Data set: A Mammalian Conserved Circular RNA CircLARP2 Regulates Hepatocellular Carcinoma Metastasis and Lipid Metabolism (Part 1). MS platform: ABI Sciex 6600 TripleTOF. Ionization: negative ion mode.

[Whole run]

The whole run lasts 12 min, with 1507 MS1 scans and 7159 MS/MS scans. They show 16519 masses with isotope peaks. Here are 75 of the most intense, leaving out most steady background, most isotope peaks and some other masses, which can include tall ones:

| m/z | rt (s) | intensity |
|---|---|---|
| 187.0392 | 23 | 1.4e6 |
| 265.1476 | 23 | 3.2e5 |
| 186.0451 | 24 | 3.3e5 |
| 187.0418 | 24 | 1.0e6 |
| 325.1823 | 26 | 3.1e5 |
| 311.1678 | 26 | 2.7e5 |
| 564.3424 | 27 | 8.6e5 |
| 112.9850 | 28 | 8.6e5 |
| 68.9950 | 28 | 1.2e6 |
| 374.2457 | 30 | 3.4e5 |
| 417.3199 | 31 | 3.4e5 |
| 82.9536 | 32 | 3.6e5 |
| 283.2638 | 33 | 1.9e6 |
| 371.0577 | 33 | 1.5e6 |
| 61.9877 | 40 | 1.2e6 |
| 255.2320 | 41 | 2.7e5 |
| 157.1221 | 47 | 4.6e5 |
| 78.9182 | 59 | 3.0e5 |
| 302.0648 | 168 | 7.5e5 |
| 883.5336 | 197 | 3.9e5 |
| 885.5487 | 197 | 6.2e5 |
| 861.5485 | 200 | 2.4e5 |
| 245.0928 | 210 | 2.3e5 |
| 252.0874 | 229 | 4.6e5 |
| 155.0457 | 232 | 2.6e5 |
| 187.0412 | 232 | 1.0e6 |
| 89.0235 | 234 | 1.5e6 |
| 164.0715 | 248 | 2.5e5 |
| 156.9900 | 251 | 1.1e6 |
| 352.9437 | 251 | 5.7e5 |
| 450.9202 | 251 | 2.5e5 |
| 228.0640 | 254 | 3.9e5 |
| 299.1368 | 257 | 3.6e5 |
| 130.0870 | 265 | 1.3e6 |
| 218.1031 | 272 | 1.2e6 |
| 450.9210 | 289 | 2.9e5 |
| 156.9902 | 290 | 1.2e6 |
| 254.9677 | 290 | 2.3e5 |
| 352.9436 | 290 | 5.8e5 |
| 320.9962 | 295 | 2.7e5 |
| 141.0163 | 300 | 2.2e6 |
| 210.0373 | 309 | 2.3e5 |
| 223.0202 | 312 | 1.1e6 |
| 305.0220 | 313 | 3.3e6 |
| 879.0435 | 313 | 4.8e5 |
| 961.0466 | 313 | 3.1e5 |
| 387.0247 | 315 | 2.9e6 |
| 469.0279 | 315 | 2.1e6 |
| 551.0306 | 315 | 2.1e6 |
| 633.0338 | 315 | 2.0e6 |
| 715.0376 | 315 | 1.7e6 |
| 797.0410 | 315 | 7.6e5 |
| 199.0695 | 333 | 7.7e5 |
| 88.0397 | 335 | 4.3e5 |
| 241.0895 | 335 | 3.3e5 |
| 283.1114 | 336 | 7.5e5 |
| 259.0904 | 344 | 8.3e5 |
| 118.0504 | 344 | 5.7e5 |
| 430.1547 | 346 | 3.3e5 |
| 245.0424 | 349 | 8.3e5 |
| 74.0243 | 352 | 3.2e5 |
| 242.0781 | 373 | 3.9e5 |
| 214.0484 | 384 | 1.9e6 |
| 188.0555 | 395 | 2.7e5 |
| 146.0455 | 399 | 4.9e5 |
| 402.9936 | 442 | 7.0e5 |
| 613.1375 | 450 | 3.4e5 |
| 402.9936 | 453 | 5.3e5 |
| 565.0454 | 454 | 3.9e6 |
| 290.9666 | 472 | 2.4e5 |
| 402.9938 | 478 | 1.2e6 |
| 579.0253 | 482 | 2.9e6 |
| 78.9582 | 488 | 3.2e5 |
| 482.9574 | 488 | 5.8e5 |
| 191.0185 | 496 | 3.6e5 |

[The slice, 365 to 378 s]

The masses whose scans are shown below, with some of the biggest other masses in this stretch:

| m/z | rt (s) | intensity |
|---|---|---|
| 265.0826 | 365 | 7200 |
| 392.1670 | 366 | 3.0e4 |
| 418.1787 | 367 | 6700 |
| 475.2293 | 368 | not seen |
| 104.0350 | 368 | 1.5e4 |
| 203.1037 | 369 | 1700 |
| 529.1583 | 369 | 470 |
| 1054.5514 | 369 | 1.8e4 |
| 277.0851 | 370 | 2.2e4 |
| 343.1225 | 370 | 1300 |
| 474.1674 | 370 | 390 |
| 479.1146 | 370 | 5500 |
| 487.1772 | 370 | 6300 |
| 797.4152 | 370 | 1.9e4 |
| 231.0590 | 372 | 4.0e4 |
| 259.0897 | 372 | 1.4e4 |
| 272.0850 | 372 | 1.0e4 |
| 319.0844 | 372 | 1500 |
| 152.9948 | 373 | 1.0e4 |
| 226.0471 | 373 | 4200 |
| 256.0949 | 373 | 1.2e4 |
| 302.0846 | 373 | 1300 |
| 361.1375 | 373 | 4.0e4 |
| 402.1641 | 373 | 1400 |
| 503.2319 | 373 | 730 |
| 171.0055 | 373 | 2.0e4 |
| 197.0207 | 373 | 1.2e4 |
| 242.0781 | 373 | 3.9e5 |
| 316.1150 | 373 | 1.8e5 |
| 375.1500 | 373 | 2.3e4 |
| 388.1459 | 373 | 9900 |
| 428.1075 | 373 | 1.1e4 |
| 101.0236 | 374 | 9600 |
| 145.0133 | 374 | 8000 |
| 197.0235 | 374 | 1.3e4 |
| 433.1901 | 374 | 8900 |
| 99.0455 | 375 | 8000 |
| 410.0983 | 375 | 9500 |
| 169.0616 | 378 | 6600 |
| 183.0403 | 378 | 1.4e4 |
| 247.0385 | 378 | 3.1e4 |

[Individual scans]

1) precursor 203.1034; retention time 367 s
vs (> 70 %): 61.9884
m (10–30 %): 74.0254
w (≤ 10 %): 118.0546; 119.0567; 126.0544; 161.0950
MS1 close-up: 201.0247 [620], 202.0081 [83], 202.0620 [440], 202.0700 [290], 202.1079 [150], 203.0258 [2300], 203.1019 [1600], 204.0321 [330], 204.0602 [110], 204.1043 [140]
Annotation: Ion formula C8H15N2O4-; adduct and structure open. Likely class: Carboxylic acids and derivatives.
Peaks:
  74.0254: C2H4NO2-
  126.0544: C6H8NO2- loss of C2H7NO2

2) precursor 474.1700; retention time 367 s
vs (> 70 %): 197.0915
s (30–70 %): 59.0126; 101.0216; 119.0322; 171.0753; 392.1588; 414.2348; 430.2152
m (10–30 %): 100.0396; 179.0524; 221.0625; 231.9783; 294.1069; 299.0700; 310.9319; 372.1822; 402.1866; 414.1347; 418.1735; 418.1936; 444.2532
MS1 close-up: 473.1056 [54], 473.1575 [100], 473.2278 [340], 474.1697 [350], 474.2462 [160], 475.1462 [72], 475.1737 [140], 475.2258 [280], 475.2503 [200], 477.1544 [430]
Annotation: By mass alone: 59.0126 C2H3O2-. No confident formula. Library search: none. The spectrum may be mixed.

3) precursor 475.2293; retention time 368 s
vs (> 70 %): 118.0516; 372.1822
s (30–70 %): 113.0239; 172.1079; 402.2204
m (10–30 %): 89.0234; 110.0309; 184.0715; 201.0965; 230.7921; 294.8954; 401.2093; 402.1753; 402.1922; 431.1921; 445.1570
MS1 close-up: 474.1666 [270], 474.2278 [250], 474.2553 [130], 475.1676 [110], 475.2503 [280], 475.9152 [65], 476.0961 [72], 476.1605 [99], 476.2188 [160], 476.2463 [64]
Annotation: By mass alone: 113.0239 C5H5O3-, 89.0234 C3H5O3-. Possible markers: 113.0239 (hexuronic acid or hexose fragment), 89.0234 (lactate). No confident formula. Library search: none.

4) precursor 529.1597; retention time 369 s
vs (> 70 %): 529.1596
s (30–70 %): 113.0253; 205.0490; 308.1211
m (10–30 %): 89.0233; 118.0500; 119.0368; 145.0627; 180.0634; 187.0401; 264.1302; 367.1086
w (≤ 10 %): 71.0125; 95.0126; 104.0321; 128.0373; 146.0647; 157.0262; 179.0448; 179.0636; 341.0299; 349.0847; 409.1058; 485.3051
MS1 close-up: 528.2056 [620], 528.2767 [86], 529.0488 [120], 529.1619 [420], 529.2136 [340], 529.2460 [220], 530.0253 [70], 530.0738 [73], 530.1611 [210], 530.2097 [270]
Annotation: Precursor loses C6H10O5 to 367.1086. By mass alone: 118.0500 C4H8NO3-, 113.0253 C5H5O3-, 89.0233 C3H5O3-, 71.0125 C3H3O2-. Possible markers: 113.0253 (hexuronic acid or hexose fragment), 89.0233 (lactate). No confident formula. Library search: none. The spectrum may be mixed.

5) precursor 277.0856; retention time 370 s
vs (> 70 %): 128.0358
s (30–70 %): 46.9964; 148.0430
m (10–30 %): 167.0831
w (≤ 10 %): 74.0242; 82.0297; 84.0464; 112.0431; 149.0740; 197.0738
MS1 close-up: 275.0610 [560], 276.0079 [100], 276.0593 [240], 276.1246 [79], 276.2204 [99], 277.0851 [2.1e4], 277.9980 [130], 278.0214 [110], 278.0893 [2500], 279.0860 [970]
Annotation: [M-H]- of C10H18N2O5S. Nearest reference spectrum gamma-Glutamylmethionine, CSCCC(N=C(O)CCC(N)C(=O)O)C(=O)O; the fit is partial, so an isomer is as likely. Belongs to Carboxylic acids and derivatives.
Peaks:
  82.0297: C4H4NO-
  84.0464: C4H6NO-
  128.0358: C5H6NO3-
  148.0430: C5H10NO2S-
  149.0740: C5H13N2OS-
  167.0831: C8H11N2O2-
  197.0738: C9H13N2OS- loss of CH4O4

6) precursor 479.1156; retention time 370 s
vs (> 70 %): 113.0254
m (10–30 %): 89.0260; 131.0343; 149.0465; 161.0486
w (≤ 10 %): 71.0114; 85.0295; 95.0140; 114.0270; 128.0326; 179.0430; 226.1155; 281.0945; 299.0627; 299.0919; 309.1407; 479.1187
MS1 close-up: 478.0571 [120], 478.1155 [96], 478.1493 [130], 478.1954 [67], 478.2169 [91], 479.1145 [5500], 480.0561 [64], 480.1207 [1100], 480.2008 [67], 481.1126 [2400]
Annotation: Ion formula C16H28ClO14-; adduct and structure open. Likely class: Organooxygen compounds. Another ion of the same compound would help confirm this.
Peaks:
  85.0295: C4H5O2-
  95.0140: C5H3O2-
  113.0254: C5H5O3-
  131.0343: C5H7O4-
  281.0945: C15H18ClO3-
  299.0627: C9H15O11-
  299.0919: C11H20ClO7-
  479.1187: C16H28ClO14- (precursor)

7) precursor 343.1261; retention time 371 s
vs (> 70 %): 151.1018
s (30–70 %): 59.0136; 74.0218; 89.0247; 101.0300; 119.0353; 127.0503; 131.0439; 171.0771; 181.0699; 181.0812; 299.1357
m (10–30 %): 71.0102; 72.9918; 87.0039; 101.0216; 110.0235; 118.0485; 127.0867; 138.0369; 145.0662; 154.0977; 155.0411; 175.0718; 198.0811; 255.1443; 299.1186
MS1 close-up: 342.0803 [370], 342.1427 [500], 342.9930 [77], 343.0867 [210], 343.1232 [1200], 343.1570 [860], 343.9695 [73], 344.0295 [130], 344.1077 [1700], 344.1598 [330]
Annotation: Best ion formula, uncertain: C12H23O11-. Much of the strong signal is not assigned to this ion. The spectrum may be mixed.

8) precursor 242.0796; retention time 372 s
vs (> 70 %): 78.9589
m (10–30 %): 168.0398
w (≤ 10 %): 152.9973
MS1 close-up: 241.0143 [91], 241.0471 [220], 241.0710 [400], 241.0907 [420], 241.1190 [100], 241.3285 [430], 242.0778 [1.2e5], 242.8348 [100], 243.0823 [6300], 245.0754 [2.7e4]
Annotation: Ion formula C7H17NO6P-; adduct and structure open. Likely class: Organic phosphoric acids and derivatives.
Peaks:
  78.9589: O3P-

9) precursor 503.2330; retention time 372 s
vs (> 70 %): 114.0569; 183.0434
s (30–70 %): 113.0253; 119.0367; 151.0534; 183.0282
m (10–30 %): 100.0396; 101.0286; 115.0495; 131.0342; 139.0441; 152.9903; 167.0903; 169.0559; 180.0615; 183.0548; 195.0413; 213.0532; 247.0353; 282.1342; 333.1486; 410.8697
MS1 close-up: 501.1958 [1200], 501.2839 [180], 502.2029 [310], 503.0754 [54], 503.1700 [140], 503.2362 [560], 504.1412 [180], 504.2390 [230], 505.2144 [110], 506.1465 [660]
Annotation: By mass alone: 115.0495 C4H7N2O2-, 114.0569 C5H8NO2-, 113.0253 C5H5O3-. Possible markers: 113.0253 (hexuronic acid or hexose fragment). No confident formula. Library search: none.

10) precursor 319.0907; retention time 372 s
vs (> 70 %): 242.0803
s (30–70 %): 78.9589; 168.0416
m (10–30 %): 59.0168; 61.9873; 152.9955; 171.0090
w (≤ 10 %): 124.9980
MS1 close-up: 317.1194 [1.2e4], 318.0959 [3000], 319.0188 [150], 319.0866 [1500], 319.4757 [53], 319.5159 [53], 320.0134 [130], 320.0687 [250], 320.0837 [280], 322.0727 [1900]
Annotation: Formula candidates: C8H20N2O9P-, score 0.16. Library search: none.

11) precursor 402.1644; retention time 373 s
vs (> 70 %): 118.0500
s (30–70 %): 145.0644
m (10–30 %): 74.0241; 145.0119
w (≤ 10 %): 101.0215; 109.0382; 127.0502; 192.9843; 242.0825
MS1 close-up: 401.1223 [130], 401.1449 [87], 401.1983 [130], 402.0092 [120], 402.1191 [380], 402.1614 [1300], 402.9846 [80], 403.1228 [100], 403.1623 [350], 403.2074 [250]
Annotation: By mass alone: 118.0500 C4H8NO3-, 74.0241 C2H4NO2-. No confident formula. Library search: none.

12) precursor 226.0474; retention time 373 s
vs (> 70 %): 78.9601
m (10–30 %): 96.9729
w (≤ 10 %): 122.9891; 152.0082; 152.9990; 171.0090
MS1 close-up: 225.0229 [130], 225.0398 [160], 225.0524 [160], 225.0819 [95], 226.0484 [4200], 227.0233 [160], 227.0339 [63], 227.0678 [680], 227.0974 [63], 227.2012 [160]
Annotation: C6H13NO6P-; most likely C6H14NO6P as [M-H]-. No structure assigned. Likely class: Glycerophospholipids.
Peaks:
  78.9601: O3P-

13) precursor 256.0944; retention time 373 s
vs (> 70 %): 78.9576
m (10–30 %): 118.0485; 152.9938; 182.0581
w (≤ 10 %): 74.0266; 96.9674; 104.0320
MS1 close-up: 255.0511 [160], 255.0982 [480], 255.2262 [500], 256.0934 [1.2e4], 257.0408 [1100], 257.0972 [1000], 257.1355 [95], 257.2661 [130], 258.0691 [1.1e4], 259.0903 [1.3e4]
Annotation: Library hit: Glycero-3-phosphocholine; C8H20NO6P; [M-H]-; [N+](C)(C)(C)CCOP(=O)([O-])OCC(O)CO. Class: Lipids and lipid-like molecules / Glycerophospholipids.
Peaks:
  78.9576: O3P- metaphosphate
  152.9938: C3H6O5P- glycerophosphate minus water
  182.0581: C5H13NO4P- (piece *OP(=O)([O-])OCC[N+](C)(C)C)

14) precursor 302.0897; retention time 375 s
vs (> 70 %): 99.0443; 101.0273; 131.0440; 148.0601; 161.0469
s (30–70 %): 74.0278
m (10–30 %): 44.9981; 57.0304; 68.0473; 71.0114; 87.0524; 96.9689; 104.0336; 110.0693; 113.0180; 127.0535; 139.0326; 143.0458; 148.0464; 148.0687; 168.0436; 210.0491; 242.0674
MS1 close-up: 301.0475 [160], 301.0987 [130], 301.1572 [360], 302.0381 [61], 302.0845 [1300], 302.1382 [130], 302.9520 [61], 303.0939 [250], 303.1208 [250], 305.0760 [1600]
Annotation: Precursor loses C2H4O2 to 242.0674. By mass alone: 104.0336 C3H6NO3-. No confident formula. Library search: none.

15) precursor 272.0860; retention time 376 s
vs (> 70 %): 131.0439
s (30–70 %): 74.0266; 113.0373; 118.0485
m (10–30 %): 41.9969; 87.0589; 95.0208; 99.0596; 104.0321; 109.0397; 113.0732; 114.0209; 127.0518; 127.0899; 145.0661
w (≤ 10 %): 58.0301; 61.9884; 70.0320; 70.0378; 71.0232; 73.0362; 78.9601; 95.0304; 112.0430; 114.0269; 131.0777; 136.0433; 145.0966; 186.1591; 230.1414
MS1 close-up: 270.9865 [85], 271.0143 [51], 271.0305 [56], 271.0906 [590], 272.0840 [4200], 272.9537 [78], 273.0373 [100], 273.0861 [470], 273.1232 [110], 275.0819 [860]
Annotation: By mass alone: 145.0966 C6H13N2O2-, 58.0301 C2H4NO-. No confident formula. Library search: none.

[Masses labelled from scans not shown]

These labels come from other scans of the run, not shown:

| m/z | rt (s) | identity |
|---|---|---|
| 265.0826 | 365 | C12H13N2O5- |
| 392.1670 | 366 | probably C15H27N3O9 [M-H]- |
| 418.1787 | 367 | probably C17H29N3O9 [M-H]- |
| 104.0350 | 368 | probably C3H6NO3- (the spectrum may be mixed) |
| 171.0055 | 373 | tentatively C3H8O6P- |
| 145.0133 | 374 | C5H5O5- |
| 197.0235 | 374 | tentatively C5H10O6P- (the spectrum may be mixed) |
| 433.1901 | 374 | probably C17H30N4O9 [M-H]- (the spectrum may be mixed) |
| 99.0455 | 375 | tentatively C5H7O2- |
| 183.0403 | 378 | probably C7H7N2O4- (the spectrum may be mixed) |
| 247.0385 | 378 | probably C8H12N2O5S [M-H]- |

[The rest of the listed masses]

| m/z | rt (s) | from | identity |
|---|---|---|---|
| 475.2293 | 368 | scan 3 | unknown |
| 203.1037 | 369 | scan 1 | C8H15N2O4- |
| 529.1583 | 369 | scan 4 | unknown |
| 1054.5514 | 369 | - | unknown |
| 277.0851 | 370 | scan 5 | tentatively gamma-Glutamylmethionine or an isomer, C10H18N2O5S [M-H]- |
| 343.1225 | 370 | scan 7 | tentatively C12H23O11- (the spectrum may be mixed) |
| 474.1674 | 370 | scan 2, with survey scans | probably an isotope peak of 473.1598 |
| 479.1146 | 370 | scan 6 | probably C16H28ClO14- |
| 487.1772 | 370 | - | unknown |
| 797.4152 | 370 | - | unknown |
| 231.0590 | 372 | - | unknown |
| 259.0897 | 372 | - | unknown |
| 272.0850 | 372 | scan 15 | unknown |
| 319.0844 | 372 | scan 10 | unknown |
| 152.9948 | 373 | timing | probably an in-source fragment of the molecule that gives 256.0949 (putatively Glycero-3-phosphocholine) |
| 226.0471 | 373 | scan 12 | probably C6H14NO6P [M-H]- |
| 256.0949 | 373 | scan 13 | putatively Glycero-3-phosphocholine, C8H20NO6P [M-H]- |
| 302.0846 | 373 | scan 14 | unknown |
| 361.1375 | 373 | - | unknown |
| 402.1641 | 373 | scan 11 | unknown |
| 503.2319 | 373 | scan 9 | unknown |
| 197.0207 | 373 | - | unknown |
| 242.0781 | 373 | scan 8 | C7H17NO6P- |
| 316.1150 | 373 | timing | probably [M+CH3COO]- of the molecule that gives 256.0949 (putatively Glycero-3-phosphocholine) |
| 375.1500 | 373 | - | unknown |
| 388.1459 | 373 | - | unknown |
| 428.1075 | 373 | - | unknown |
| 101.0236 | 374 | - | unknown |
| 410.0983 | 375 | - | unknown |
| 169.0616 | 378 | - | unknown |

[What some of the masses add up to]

- At 373 s, 3 masses probably come from one molecule, putatively Glycero-3-phosphocholine (C8H20NO6P): 256.0949 [M-H]-, 316.1150 [M+CH3COO]- and 152.9948 fragment.